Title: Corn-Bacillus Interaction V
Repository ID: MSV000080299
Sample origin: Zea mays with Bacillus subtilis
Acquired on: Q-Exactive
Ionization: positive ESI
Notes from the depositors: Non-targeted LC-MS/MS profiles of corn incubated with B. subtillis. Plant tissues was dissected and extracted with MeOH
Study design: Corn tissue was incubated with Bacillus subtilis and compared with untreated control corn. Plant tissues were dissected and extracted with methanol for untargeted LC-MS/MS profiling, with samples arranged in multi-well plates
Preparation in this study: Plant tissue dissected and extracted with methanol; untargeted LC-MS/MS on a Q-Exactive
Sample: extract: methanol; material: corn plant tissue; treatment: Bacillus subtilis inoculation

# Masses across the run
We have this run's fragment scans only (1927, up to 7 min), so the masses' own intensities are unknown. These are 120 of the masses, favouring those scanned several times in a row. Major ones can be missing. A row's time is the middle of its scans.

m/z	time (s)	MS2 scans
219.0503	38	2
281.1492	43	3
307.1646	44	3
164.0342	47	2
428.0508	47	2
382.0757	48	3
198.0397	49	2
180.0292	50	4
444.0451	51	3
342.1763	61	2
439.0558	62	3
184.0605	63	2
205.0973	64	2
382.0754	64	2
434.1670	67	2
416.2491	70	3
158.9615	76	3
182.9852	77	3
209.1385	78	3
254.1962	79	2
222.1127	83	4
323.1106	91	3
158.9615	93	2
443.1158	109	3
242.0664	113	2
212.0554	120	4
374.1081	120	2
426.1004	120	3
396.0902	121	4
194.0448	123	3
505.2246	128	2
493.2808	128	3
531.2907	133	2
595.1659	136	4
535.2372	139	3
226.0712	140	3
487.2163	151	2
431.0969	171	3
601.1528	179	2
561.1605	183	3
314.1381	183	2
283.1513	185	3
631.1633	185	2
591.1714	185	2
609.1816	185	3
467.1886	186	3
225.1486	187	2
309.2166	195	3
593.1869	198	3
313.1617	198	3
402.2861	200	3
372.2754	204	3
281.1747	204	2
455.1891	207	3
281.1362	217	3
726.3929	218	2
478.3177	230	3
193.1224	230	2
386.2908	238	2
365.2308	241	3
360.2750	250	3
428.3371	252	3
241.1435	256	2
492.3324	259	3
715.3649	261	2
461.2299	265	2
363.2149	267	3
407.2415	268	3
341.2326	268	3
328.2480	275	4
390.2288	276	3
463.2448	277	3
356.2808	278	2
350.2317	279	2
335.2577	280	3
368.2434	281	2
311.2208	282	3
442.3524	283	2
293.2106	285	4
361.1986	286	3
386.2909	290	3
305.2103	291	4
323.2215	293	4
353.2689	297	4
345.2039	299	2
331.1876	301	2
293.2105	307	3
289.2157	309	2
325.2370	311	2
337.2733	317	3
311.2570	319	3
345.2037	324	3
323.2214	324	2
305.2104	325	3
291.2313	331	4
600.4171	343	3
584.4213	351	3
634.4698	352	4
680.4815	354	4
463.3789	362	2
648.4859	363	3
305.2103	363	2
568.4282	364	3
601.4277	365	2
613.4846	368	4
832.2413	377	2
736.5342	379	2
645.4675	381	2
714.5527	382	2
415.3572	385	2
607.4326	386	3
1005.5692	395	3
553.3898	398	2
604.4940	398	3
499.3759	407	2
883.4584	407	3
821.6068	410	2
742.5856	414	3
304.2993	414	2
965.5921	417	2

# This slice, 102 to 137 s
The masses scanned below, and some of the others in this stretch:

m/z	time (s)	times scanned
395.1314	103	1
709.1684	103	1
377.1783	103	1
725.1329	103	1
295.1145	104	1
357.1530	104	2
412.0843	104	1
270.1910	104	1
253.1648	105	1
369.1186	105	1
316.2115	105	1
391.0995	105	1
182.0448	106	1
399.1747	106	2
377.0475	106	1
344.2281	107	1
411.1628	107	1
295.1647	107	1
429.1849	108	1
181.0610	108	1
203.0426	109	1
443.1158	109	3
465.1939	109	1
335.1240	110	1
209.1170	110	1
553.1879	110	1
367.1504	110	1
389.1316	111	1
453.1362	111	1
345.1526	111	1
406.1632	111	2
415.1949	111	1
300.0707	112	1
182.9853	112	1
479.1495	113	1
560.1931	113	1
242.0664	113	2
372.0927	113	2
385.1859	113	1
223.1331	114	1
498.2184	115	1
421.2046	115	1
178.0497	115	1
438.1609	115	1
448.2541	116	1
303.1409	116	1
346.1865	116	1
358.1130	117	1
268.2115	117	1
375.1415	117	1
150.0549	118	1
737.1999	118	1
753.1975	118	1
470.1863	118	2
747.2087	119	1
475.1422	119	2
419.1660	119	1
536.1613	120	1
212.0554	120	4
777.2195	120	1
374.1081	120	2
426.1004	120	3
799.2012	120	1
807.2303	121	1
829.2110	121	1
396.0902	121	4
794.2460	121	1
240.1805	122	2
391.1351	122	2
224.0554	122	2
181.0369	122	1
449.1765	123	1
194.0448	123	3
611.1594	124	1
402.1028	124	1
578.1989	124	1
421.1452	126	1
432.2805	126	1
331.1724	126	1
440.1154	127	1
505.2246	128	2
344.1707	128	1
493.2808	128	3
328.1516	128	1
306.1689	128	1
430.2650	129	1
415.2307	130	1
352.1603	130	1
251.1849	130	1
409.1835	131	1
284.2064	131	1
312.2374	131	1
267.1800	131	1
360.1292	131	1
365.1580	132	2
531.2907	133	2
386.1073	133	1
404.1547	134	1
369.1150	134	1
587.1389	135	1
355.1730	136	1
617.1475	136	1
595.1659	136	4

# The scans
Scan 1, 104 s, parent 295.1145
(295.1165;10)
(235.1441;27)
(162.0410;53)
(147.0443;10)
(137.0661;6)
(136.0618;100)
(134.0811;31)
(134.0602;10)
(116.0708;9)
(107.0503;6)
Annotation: Ion C11H15N6O4+, likely [M+H]+ of C11H14N6O4; structure open. Confidence 0.94.
Ranked candidates for C11H14N6O4 [M+H]+: COC(=O)C(NC(=O)Nc1ncnc2nc[nH]c12)C(C)O (in silico): 21%; something else: 79%
Fragment ions: m/z 295.1165 C11H15N6O4+ (precursor); m/z 162.0410 C6H4N5O+; m/z 136.0618 C5H6N5+; m/z 134.0811 C5H12NO3+; m/z 134.0602 C8H8NO+; m/z 116.0708 C5H10NO2+

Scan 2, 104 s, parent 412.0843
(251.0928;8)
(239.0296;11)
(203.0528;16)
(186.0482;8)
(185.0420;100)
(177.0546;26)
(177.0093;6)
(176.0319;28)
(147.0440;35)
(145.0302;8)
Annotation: Ranked ion formulas (unconfirmed): C13H22N3O8S2+, score 0.20.

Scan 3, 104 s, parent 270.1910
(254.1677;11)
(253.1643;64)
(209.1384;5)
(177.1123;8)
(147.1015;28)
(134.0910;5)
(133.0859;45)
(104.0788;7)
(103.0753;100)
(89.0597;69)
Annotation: [M+NH4]+ of C11H24O6: 2,5,8,11,14-Pentaoxahexadecan-16-ol, COCCOCCOCCOCCOCCO. Confidence 0.95. Class: Organooxygen compounds.
Ranked candidates for C11H24O6 [M+NH4]+: 2,5,8,11,14-Pentaoxahexadecan-16-ol, COCCOCCOCCOCCOCCO: 95%; something else: 5%
Fragment ions: m/z 253.1643 C11H25O6+; m/z 209.1384 C9H21O5+; m/z 177.1123 C8H17O4+; m/z 147.1015 C7H15O3+; m/z 103.0753 C5H11O2+; m/z 89.0597 C4H9O2+

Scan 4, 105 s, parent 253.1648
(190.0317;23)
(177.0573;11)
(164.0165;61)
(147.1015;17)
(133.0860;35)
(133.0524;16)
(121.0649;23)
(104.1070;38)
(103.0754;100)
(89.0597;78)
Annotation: Comes out with scan 3, and the two masses fit one molecule, C11H24O6, as [M+NH4]+ there and [M+H]+ here. So this ion is probably C11H25O6+.
Ranked candidates for C11H24O6 [M+H]+: 2,5,8,11,14-Pentaoxahexadecan-16-ol, COCCOCCOCCOCCOCCO: 23%; something else: 77%
Fragment ions: m/z 147.1015 C7H15O3+; m/z 121.0649 C8H9O+; m/z 103.0754 C5H11O2+; m/z 89.0597 C4H9O2+

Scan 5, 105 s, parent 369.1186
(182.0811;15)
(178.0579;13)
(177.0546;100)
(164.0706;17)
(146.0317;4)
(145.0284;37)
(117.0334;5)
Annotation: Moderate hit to 4-Feruloylquinic acid, COc1cc(C=CC(=O)OC2C(O)CC(O)(C(=O)O)CC2O)ccc1O; C17H20O9 as [M+H]+. The formula is firmer than the structure. The isomer Methyl chlorogenate (COC(=O)C1(O)CC(O)C(O)C(OC(=O)C=Cc2ccc(O)c(O)c2)C1) fits about as well. Class: Organooxygen compounds.
Fragment ions: m/z 177.0546 C10H9O3+; m/z 145.0284 C9H5O2+; m/z 117.0334 C8H5O+

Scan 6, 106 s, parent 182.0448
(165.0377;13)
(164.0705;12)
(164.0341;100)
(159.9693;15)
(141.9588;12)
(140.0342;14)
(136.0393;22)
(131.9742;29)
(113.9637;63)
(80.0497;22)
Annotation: Ion C8H8NO4+, likely [M+H]+ of C8H7NO4; structure open. Confidence 0.97.
Ranked candidates for C8H7NO4 [M+H]+: DIBOA, O=C1C(O)Oc2ccccc2N1O: 10%; 4-aminophthalic acid, Nc1ccc(C(=O)O)c(C(=O)O)c1: 8%; 3-Aminophthalic acid, Nc1cccc(C(=O)O)c1C(=O)O: 4%; something else: 78%
Fragment ions: m/z 164.0341 C8H6NO3+; m/z 140.0342 C6H6NO3+; m/z 136.0393 C7H6NO2+; m/z 80.0497 C5H6N+

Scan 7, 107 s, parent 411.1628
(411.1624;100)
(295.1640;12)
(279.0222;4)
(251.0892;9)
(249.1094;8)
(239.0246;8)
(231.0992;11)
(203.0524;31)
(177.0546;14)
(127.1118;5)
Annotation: Ion C18H28NaO9+, likely [M+Na]+ of C18H28O9; structure open. Confidence 0.97.
Ranked candidates for C18H28O9 [M+Na]+: CC=CC(CC1C(=O)CCC1CC(=O)O)OC1OC(CO)C(O)C(O)C1O: 8%; beta-Glucopyranosyl-11-hydroxyjasmonic acid, CC(C=CCC1C(=O)CCC1CC(=O)O)OC1OC(CO)C(O)C(O)C1O: 4%; something else: 88%
Fragment ions: m/z 411.1624 C18H28NaO9+ (precursor); m/z 251.0892 C11H16NaO5+; m/z 249.1094 C12H18NaO4+; m/z 231.0992 C12H16NaO3+; m/z 203.0524 C6H12NaO6+; m/z 177.0546 C10H9O3+; m/z 127.1118 C8H15O+

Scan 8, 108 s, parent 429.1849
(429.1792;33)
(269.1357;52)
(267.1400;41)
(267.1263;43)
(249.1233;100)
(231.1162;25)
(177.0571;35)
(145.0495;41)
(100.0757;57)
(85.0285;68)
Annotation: Losses from the precursor: C6H12O6 to 249.1233. Fragments with one fitting formula: 85.0285 C4H5O2+.

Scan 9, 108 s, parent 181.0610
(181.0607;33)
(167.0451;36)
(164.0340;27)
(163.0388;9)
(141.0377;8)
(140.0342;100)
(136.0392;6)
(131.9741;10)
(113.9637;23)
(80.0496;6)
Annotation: Composition C8H9N2O3+; not identified further. Confidence 0.98. Class: Pyridines and derivatives.
Fragment ions: m/z 181.0607 C8H9N2O3+ (precursor); m/z 167.0451 C7H7N2O3+; m/z 164.0340 C8H6NO3+; m/z 140.0342 C6H6NO3+; m/z 136.0392 C7H6NO2+; m/z 80.0496 C5H6N+

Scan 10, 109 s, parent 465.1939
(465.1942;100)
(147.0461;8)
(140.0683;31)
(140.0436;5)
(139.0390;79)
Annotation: Ion C18H34NaO12+, likely [M+Na]+ of C18H34O12; structure open. Confidence 0.90. Class: Organooxygen compounds. This ion alone may not settle the call.
Fragment ions: m/z 465.1942 C18H34NaO12+ (precursor); m/z 139.0390 C7H7O3+

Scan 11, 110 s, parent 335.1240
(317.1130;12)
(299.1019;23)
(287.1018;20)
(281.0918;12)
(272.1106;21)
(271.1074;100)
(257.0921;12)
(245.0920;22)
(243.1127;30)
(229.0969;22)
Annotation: Composition C16H19N2O6+; not identified further. Confidence 0.99.
Fragment ions: m/z 317.1130 C16H17N2O5+; m/z 299.1019 C16H15N2O4+; m/z 287.1018 C15H15N2O4+; m/z 281.0918 C16H13N2O3+; m/z 271.1074 C15H15N2O3+; m/z 257.0921 C14H13N2O3+; m/z 245.0920 C13H13N2O3+; m/z 243.1127 C14H15N2O2+; m/z 229.0969 C13H13N2O2+

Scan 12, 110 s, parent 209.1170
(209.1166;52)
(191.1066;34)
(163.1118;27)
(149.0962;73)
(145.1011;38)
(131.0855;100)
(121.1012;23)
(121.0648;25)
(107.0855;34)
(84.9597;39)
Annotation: Composition C12H17O3+; not identified further. Confidence 1.00.
Ranked candidates: 12-hydroxyjasmonic acid, O=C(O)CC1CCC(=O)C1CC=CCCO as [M+H-H2O]+: 8%; 4'-hydroxyjasmonic acid, CC(O)C=CCC1C(=O)CCC1CC(=O)O as [M+H-H2O]+: 4%; 2-[4-oxo-5-[(Z)-pent-2-enyl]cyclopent-2-en-1-yl]acetic acid, CCC=CCC1C(=O)C=CC1CC(=O)O as [M+H]+: 4%; something else: 84%
Fragment ions: m/z 209.1166 C12H17O3+ (precursor); m/z 191.1066 C12H15O2+; m/z 163.1118 C11H15O+; m/z 149.0962 C10H13O+; m/z 145.1011 C11H13+; m/z 131.0855 C10H11+; m/z 121.0648 C8H9O+; m/z 107.0855 C8H11+

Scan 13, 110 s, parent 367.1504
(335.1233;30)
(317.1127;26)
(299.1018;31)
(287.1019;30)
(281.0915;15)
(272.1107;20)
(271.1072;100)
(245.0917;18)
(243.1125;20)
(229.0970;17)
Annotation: Ion C17H23N2O7+, likely [M+H]+ of C17H22N2O7; structure open. Confidence 0.97.
Fragment ions: m/z 335.1233 C16H19N2O6+; m/z 317.1127 C16H17N2O5+; m/z 299.1018 C16H15N2O4+; m/z 287.1019 C15H15N2O4+; m/z 281.0915 C16H13N2O3+; m/z 271.1072 C15H15N2O3+; m/z 245.0917 C13H13N2O3+; m/z 243.1125 C14H15N2O2+; m/z 229.0970 C13H13N2O2+

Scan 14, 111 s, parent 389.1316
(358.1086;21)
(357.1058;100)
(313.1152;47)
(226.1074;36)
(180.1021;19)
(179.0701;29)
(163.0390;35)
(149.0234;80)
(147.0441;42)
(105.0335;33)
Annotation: Comes out with scan 13, and together they fit one molecule, C17H22N2O7, as [M+H]+ there and [M+Na]+ here. That would make the ion C17H22N2NaO7+.
Fragment ions: m/z 357.1058 C16H18N2NaO6+; m/z 313.1152 C15H18N2NaO4+; m/z 226.1074 C11H16NO4+; m/z 180.1021 C10H14NO2+; m/z 179.0701 C10H11O3+; m/z 163.0390 C9H7O3+; m/z 149.0234 C8H5O3+; m/z 147.0441 C9H7O2+; m/z 105.0335 C7H5O+

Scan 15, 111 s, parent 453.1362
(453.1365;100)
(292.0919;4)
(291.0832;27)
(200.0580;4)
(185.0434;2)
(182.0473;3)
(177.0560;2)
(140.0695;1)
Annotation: Ion C19H26NaO11+, likely [M+Na]+ of C19H26O11; structure open. Confidence 0.94.
Fragment ions: m/z 453.1365 C19H26NaO11+ (precursor); m/z 292.0919 C13H17NaO6+•; m/z 291.0832 C13H16NaO6+; m/z 185.0434 C8H9O5+

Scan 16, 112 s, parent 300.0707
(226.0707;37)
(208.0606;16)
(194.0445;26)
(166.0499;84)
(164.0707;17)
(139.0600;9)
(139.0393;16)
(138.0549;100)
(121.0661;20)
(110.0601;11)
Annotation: Ion C12H14NO8+, likely [M+H]+ of C12H13NO8; structure open. Confidence 0.74.
Fragment ions: m/z 226.0707 C10H12NO5+; m/z 208.0606 C10H10NO4+; m/z 194.0445 C9H8NO4+; m/z 166.0499 C8H8NO3+; m/z 164.0707 C9H10NO2+; m/z 139.0393 C7H7O3+; m/z 138.0549 C7H8NO2+; m/z 110.0601 C6H8NO+

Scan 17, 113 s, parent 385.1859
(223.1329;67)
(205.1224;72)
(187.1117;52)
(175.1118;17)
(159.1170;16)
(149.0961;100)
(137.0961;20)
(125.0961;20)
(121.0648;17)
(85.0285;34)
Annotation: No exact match. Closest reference: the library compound, CC(=O)CCC1=C(C)C(OC2OC(CO)C(O)C(O)C2O)C(O)CC1(C)C ([M+H]+ 389.2170), shifted by -4.0313 (-H4). So [M+H]+ of C19H28O8. The link is tentative.
Fragment ions: m/z 223.1329 C13H19O3+; m/z 205.1224 C13H17O2+; m/z 187.1117 C13H15O+; m/z 159.1170 C12H15+; m/z 149.0961 C10H13O+; m/z 137.0961 C9H13O+; m/z 125.0961 C8H13O+; m/z 121.0648 C8H9O+; m/z 85.0285 C4H5O2+

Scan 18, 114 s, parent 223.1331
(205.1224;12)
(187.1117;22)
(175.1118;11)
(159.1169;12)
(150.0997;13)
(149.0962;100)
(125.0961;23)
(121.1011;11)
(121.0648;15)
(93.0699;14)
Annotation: Composition C13H19O3+; not identified further. Confidence 1.00.
Fragment ions: m/z 205.1224 C13H17O2+; m/z 187.1117 C13H15O+; m/z 175.1118 C12H15O+; m/z 159.1169 C12H15+; m/z 149.0962 C10H13O+; m/z 125.0961 C8H13O+; m/z 121.0648 C8H9O+; m/z 93.0699 C7H9+

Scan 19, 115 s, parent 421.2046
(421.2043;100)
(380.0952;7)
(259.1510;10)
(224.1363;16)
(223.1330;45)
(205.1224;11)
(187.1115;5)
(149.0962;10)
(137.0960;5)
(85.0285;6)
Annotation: Losses from the precursor: C6H10O5 to 259.1510. Fragments with one fitting formula: 85.0285 C4H5O2+.

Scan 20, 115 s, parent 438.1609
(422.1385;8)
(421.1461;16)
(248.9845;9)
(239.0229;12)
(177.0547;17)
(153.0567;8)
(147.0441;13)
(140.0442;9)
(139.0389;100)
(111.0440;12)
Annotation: Ion C17H28NO12+, likely [M+NH4]+ of C17H24O12; structure open. Confidence 0.83.
Fragment ions: m/z 177.0547 C10H9O3+; m/z 147.0441 C9H7O2+; m/z 139.0389 C7H7O3+; m/z 111.0440 C6H7O2+

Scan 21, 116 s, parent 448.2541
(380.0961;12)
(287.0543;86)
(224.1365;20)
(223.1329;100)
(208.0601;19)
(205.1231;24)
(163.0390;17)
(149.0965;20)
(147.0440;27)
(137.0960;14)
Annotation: Best ion formula, uncertain: C21H38NO9+. Confidence 0.55.
Fragment ions: m/z 223.1329 C13H19O3+; m/z 208.0601 C10H10NO4+; m/z 205.1231 C13H17O2+; m/z 163.0390 C9H7O3+; m/z 149.0965 C10H13O+; m/z 147.0440 C9H7O2+; m/z 137.0960 C9H13O+

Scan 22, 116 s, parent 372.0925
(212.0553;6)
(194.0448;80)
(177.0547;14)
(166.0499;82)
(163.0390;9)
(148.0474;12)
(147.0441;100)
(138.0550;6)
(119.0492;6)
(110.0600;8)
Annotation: Ion C15H18NO10+, likely [M+H]+ of C15H17NO10; structure open. Confidence 0.97.
Ranked candidates for C15H17NO10 [M+H]+: COc1ccc2c(c1)OC(OC1OC(CO)C(O)C(O)C1=O)C(=O)N2O (in silico): 11%; something else: 89%
Fragment ions: m/z 212.0553 C9H10NO5+; m/z 194.0448 C9H8NO4+; m/z 177.0547 C10H9O3+; m/z 166.0499 C8H8NO3+; m/z 163.0390 C9H7O3+; m/z 147.0441 C9H7O2+; m/z 138.0550 C7H8NO2+; m/z 119.0492 C8H7O+; m/z 110.0600 C6H8NO+

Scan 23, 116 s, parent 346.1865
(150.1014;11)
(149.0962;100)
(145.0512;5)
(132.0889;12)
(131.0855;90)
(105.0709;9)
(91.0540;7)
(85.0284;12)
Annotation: Ion C16H28NO7+, likely [M+NH4]+ of C16H24O7; structure open. Confidence 0.98.
Fragment ions: m/z 149.0962 C10H13O+; m/z 131.0855 C10H11+; m/z 91.0540 C7H7+; m/z 85.0284 C4H5O2+

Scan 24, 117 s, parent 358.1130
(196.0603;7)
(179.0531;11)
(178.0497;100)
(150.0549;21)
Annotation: Likely HMBOA + O-Hex, COc1ccc2c(c1)OC(OC1OC(CO)C(O)C(O)C1O)C(=O)N2 or a close isomer (C15H19NO9, [M+H]+). Confidence 0.75.
Fragment ions: m/z 196.0603 C9H10NO4+; m/z 178.0497 C9H8NO3+; m/z 150.0549 C8H8NO2+

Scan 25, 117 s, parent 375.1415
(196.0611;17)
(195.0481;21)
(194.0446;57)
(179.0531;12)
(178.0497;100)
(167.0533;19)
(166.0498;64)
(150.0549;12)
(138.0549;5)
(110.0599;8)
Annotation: Comes out with scan 24, and together they fit one molecule, C15H19NO9, as [M+H]+ there and [M+NH4]+ here. So this ion is probably C15H23N2O9+.
Ranked candidates for C15H19NO9 [M+NH4]+: HMBOA + O-Hex, COc1ccc2c(c1)OC(OC1OC(CO)C(O)C(O)C1O)C(=O)N2: 40%; COc1ccc2c(c1)OC(C1OC(CO)C(O)C(O)C1O)C(=O)N2O: 3%; something else: 57%
Fragment ions: m/z 196.0611 C9H10NO4+; m/z 194.0446 C9H8NO4+; m/z 178.0497 C9H8NO3+; m/z 166.0498 C8H8NO3+; m/z 150.0549 C8H8NO2+; m/z 138.0549 C7H8NO2+; m/z 110.0599 C6H8NO+

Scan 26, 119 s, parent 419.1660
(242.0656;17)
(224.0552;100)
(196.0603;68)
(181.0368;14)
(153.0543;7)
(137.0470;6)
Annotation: Ion C17H27N2O10+, likely [M+NH4]+ of C17H23NO10; structure open. Confidence 0.98.
Fragment ions: m/z 242.0656 C10H12NO6+; m/z 224.0552 C10H10NO5+; m/z 196.0603 C9H10NO4+; m/z 181.0368 C8H7NO4+•; m/z 153.0543 C8H9O3+

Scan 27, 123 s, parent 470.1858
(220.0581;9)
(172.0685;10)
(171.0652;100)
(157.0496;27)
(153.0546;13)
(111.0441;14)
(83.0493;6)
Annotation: Ion C18H32NO13+, likely [M+NH4]+ of C18H28O13; structure open. Confidence 0.91.
Fragment ions: m/z 171.0652 C8H11O4+; m/z 157.0496 C7H9O4+; m/z 153.0546 C8H9O3+; m/z 111.0441 C6H7O2+; m/z 83.0493 C5H7O+

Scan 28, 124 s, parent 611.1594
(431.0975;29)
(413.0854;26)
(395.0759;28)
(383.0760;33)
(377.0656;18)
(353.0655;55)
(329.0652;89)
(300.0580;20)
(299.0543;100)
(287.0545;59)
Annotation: Composition C27H31O16+; not identified further. Confidence 1.00.
Fragment ions: m/z 431.0975 C21H19O10+; m/z 413.0854 C21H17O9+; m/z 383.0760 C20H15O8+; m/z 353.0655 C19H13O7+; m/z 329.0652 C17H13O7+; m/z 299.0543 C16H11O6+; m/z 287.0545 C15H11O6+

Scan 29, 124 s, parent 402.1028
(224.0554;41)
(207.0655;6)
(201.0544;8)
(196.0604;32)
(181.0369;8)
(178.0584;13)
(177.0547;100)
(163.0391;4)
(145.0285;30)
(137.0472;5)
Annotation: Composition C16H20NO11+; not identified further. Confidence 0.96.
Fragment ions: m/z 224.0554 C10H10NO5+; m/z 207.0655 C11H11O4+; m/z 201.0544 C12H9O3+; m/z 196.0604 C9H10NO4+; m/z 177.0547 C10H9O3+; m/z 163.0391 C9H7O3+; m/z 145.0285 C9H5O2+

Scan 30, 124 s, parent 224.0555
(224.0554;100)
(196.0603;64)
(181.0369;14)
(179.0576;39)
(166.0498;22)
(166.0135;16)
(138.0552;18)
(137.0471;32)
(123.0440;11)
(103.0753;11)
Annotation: Composition C10H10NO5+; not identified further. May be an in-source fragment. Confidence 1.00.
Fragment ions: m/z 224.0554 C10H10NO5+ (precursor); m/z 196.0603 C9H10NO4+; m/z 181.0369 C8H7NO4+•; m/z 179.0576 C9H9NO3+•; m/z 166.0498 C8H8NO3+; m/z 166.0135 C7H4NO4+; m/z 138.0552 C7H8NO2+; m/z 137.0471 C7H7NO2+•; m/z 123.0440 C7H7O2+

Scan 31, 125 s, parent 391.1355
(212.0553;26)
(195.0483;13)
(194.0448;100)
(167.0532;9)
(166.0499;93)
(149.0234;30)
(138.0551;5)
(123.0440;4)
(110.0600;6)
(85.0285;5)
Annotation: [M+NH4]+ of C15H19NO10: DIMBOA + O-Hex, COc1ccc2c(c1)OC(OC1OC(CO)C(O)C(O)C1O)C(=O)N2O, or an isomer much like it. Confidence 0.90. Class: Organooxygen compounds.
Fragment ions: m/z 212.0553 C9H10NO5+; m/z 194.0448 C9H8NO4+; m/z 166.0499 C8H8NO3+; m/z 149.0234 C8H5O3+; m/z 138.0551 C7H8NO2+; m/z 123.0440 C7H7O2+; m/z 110.0600 C6H8NO+; m/z 85.0285 C4H5O2+

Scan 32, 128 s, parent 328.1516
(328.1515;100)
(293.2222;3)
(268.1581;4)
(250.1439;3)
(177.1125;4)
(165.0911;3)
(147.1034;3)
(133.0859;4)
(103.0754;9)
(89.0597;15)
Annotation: Ion C17H23NNaO4+, likely [M+Na]+ of C17H23NO4; structure open. Confidence 0.90. Class: Cinnamic acids and derivatives. This ion alone may not settle the call.
Fragment ions: m/z 328.1515 C17H23NNaO4+ (precursor); m/z 250.1439 C14H20NO3+; m/z 165.0911 C10H13O2+; m/z 147.1034 C10H13N+•; m/z 103.0754 C5H11O2+

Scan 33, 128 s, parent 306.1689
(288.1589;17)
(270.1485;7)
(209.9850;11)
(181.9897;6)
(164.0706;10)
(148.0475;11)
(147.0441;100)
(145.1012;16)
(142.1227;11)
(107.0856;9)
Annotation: Appears at about the same time as scan 32, and together they fit one molecule, C17H23NO4, as [M+Na]+ there and [M+H]+ here. So this ion is probably C17H24NO4+.
Ranked candidates for C17H23NO4 [M+H]+: O=C(C=Cc1ccc(O)cc1)NCCC1(O)CCC(O)CC1 (in silico): 12%; something else: 88%
Fragment ions: m/z 288.1589 C17H22NO3+; m/z 270.1485 C17H20NO2+; m/z 164.0706 C9H10NO2+; m/z 147.0441 C9H7O2+; m/z 145.1012 C11H13+; m/z 142.1227 C8H16NO+; m/z 107.0856 C8H11+

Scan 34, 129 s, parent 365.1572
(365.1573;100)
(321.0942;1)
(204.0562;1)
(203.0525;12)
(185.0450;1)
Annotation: Ion C17H26NaO7+, likely [M+Na]+ of C17H26O7; structure open. Confidence 0.98.
Ranked candidates for C17H26O7 [M+Na]+: CC(C)(CCc1ccc(O)cc1)OC1OC(CO)C(O)C(O)C1O: 27%; Jasmolone glucoside, CCC=CCC1=C(C)C(OC2OC(CO)C(O)C(O)C2O)CC1=O: 4%; something else: 69%
Fragment ions: m/z 365.1573 C17H26NaO7+ (precursor); m/z 321.0942 C14H18NaO7+; m/z 203.0525 C6H12NaO6+; m/z 185.0450 C8H9O5+

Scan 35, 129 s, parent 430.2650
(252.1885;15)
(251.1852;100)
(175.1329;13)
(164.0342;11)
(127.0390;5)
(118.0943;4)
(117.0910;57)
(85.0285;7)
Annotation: Ion C18H40NO10+, likely [M+NH4]+ of C18H36O10; structure open. Confidence 0.98.
Fragment ions: m/z 251.1852 C12H27O5+; m/z 175.1329 C9H19O3+; m/z 164.0342 C8H6NO3+; m/z 127.0390 C6H7O3+; m/z 117.0910 C6H13O2+; m/z 85.0285 C4H5O2+

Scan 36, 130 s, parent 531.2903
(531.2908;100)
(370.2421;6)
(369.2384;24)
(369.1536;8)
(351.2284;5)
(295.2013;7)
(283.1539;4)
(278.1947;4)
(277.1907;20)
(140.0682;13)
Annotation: Losses from the precursor: C6H10O5 to 369.2384, C6H12O6 to 351.2284.

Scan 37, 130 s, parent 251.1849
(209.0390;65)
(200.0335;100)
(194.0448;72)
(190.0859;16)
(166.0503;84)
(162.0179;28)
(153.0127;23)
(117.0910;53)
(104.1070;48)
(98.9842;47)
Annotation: Best ion formula, uncertain: C12H27O5+. A better scan would help confirm this. Much of the strong signal is not assigned to this ion.

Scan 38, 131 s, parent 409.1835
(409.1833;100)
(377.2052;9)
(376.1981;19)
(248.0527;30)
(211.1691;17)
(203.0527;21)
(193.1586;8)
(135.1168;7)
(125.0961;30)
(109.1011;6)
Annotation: Fragments with one fitting formula: 135.1168 C10H15+, 109.1011 C8H13+.

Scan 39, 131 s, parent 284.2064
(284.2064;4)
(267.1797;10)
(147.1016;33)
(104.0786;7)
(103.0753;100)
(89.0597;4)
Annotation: Ion C12H30NO6+, likely [M+NH4]+ of C12H26O6; structure open. Confidence 0.99. Class: Organooxygen compounds.
Fragment ions: m/z 284.2064 C12H30NO6+ (precursor); m/z 267.1797 C12H27O6+; m/z 147.1016 C7H15O3+; m/z 103.0753 C5H11O2+; m/z 89.0597 C4H9O2+

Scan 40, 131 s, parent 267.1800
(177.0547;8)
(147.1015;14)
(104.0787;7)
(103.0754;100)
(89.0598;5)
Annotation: Comes out with scan 39, and together they fit one molecule, C12H26O6, as [M+NH4]+ there and [M+H]+ here. Likely 2,5,8,11,14,17-Hexaoxaoctadecane, COCCOCCOCCOCCOCCOC (C12H26O6, [M+H]+). Confidence 0.73. Class: Organooxygen compounds.
Ranked candidates for C12H26O6 [M+H]+: 2,5,8,11,14,17-Hexaoxaoctadecane, COCCOCCOCCOCCOCCOC: 73%; something else: 27%
Fragment ions: m/z 147.1015 C7H15O3+; m/z 103.0754 C5H11O2+; m/z 89.0598 C4H9O2+

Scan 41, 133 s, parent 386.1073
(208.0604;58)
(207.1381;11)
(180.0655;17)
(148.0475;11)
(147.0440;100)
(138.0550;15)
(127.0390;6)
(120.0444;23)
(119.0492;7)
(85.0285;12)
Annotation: Composition C16H20NO10+; not identified further. Confidence 0.99.
Fragment ions: m/z 208.0604 C10H10NO4+; m/z 207.1381 C13H19O2+; m/z 180.0655 C9H10NO3+; m/z 147.0440 C9H7O2+; m/z 127.0390 C6H7O3+; m/z 119.0492 C8H7O+; m/z 85.0285 C4H5O2+

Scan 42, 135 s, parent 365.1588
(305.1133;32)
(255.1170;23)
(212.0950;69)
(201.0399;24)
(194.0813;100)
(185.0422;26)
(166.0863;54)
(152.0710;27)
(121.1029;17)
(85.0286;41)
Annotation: Fragments with one fitting formula: 152.0710 C8H10NO2+, 85.0286 C4H5O2+.

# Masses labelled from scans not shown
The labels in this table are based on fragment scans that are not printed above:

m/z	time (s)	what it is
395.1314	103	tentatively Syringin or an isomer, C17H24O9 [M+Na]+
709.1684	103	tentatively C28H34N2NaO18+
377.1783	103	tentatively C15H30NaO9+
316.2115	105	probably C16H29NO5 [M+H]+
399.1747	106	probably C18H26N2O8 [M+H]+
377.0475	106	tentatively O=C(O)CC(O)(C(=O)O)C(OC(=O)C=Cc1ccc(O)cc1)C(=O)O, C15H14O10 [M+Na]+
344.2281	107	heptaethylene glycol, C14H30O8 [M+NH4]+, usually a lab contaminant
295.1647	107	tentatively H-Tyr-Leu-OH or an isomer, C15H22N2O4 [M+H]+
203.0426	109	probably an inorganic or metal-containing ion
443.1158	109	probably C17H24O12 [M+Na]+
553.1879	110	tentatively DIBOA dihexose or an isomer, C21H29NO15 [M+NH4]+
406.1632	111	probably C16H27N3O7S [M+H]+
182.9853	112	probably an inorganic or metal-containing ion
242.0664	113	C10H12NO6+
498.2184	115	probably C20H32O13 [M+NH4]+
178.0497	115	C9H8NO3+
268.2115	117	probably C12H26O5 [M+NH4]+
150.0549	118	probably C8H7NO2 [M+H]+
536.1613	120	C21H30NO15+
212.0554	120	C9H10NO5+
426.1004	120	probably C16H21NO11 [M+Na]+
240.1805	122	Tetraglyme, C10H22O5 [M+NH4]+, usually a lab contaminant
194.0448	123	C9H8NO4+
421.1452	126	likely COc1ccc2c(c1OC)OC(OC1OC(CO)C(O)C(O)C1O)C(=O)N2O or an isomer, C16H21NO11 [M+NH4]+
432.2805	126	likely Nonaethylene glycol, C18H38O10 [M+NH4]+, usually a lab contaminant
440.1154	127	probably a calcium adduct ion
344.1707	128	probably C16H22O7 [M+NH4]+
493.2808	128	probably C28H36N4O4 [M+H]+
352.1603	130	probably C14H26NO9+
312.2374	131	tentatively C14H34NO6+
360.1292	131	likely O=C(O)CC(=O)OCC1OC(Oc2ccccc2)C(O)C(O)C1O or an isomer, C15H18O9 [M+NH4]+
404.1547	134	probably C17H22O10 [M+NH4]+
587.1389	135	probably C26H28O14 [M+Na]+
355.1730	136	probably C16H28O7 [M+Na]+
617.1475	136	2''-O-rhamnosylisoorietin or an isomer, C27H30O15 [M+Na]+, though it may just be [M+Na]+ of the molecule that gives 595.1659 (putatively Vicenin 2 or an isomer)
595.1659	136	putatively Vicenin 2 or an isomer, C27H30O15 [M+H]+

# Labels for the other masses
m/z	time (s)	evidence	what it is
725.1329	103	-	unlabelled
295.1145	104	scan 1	probably C11H14N6O4 [M+H]+
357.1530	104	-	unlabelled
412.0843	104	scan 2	unlabelled
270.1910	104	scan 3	2,5,8,11,14-Pentaoxahexadecan-16-ol, C11H24O6 [M+NH4]+, usually a lab contaminant
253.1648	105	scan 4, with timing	probably [M+H]+ of the molecule that gives 270.1910 (2,5,8,11,14-Pentaoxahexadecan-16-ol), usually a lab contaminant
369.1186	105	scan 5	tentatively 4-Feruloylquinic acid or an isomer, C17H20O9 [M+H]+
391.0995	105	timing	probably [M+Na]+ of the molecule that gives 369.1186 (tentatively 4-Feruloylquinic acid or an isomer)
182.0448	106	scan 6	probably C8H7NO4 [M+H]+
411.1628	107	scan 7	probably C18H28O9 [M+Na]+
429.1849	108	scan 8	unlabelled
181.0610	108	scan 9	C8H9N2O3+
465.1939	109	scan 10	probably C18H34O12 [M+Na]+
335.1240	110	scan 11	C16H19N2O6+
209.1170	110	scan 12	C12H17O3+
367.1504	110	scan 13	probably C17H22N2O7 [M+H]+
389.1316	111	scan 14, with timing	probably [M+Na]+ of the molecule that gives 367.1504 (C17H22N2O7)
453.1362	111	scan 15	probably C19H26O11 [M+Na]+
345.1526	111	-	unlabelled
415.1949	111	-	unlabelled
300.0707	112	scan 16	probably C12H13NO8 [M+H]+
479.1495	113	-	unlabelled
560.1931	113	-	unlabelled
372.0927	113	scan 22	probably C15H17NO10 [M+H]+
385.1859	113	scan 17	probably C19H28O8 [M+H]+
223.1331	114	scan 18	C13H19O3+
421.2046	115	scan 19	unlabelled
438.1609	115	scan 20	probably C17H24O12 [M+NH4]+
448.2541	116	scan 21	tentatively C21H38NO9+
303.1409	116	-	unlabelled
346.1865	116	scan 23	probably C16H24O7 [M+NH4]+
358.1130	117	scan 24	likely HMBOA + O-Hex or an isomer, C15H19NO9 [M+H]+
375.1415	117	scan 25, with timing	probably [M+NH4]+ of the molecule that gives 358.1130 (likely HMBOA + O-Hex or an isomer)
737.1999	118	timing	probably [2M+Na]+ of the molecule that gives 358.1130 (likely HMBOA + O-Hex or an isomer)
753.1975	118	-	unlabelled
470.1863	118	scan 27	probably C18H28O13 [M+NH4]+
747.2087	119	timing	probably [2M+H]+ of the molecule that gives 391.1351 (DIMBOA + O-Hex or an isomer)
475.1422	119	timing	probably [M+Na]+ of the molecule that gives 470.1863 (C18H28O13)
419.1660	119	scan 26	probably C17H23NO10 [M+NH4]+
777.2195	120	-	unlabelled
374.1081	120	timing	probably [M+H]+ of the molecule that gives 391.1351 (DIMBOA + O-Hex or an isomer)
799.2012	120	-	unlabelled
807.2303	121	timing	probably [2M+H]+ of the molecule that gives 421.1452 (C16H21NO11)
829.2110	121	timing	probably [2M+Na]+ of the molecule that gives 421.1452 (C16H21NO11)
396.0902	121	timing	probably [M+Na]+ of the molecule that gives 391.1351 (DIMBOA + O-Hex or an isomer)
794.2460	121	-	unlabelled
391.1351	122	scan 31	DIMBOA + O-Hex or an isomer, C15H19NO10 [M+NH4]+
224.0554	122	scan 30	C10H10NO5+
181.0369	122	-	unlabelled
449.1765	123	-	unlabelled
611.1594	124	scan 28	C27H31O16+
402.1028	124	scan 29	C16H20NO11+
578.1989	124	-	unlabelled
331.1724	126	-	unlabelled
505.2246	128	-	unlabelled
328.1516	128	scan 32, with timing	probably [M+Na]+ of the molecule that gives 306.1689 (C17H23NO4)
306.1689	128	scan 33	probably C17H23NO4 [M+H]+
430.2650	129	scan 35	probably C18H36O10 [M+NH4]+
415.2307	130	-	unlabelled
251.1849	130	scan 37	tentatively C12H27O5+ (the spectrum may be mixed)
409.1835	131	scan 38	unlabelled
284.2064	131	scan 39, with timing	probably [M+NH4]+ of the molecule that gives 267.1800 (likely 2,5,8,11,14,17-Hexaoxaoctadecane), usually a lab contaminant
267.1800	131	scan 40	likely 2,5,8,11,14,17-Hexaoxaoctadecane, C12H26O6 [M+H]+, usually a lab contaminant
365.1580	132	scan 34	probably C17H26O7 [M+Na]+
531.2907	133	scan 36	unlabelled
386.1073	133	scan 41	C16H20NO10+
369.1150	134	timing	probably [M+H-H2O]+ of the molecule that gives 404.1547 (C17H22O10)

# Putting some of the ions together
- At 104 s, 2 masses probably come from one molecule, 2,5,8,11,14-Pentaoxahexadecan-16-ol (C11H24O6), usually a lab contaminant: 270.1910 [M+NH4]+ and 253.1648 [M+H]+.
- At 105 s, 2 masses probably come from one molecule, tentatively 4-Feruloylquinic acid or an isomer (C17H20O9): 369.1186 [M+H]+ and 391.0995 [M+Na]+.
- At 110 s, 2 masses probably come from one molecule, C17H22N2O7: 367.1504 [M+H]+ and 389.1316 [M+Na]+.
- At 117 s, 3 masses probably come from one molecule, likely HMBOA + O-Hex or an isomer (C15H19NO9): 358.1130 [M+H]+, 375.1415 [M+NH4]+ and 737.1999 [2M+Na]+.
- At 118 s, 2 masses probably come from one molecule, C18H28O13: 470.1863 [M+NH4]+ and 475.1422 [M+Na]+.
- At 122 s, 4 masses probably come from one molecule, DIMBOA + O-Hex or an isomer (C15H19NO10): 391.1351 [M+NH4]+, 374.1081 [M+H]+, 396.0902 [M+Na]+ and 747.2087 [2M+H]+.
- At 126 s, 3 masses probably come from one molecule, likely COc1ccc2c(c1OC)OC(OC1OC(CO)C(O)C(O)C1O)C(=O)N2O or an isomer (C16H21NO11): 421.1452 [M+NH4]+, 807.2303 [2M+H]+ and 829.2110 [2M+Na]+.
- At 128 s, 2 masses probably come from one molecule, C17H23NO4: 306.1689 [M+H]+ and 328.1516 [M+Na]+.
- At 131 s, 2 masses probably come from one molecule, likely 2,5,8,11,14,17-Hexaoxaoctadecane (C12H26O6), usually a lab contaminant: 267.1800 [M+H]+ and 284.2064 [M+NH4]+.
- At 134 s, 2 masses probably come from one molecule, C17H22O10: 404.1547 [M+NH4]+ and 369.1150 [M+H-H2O]+.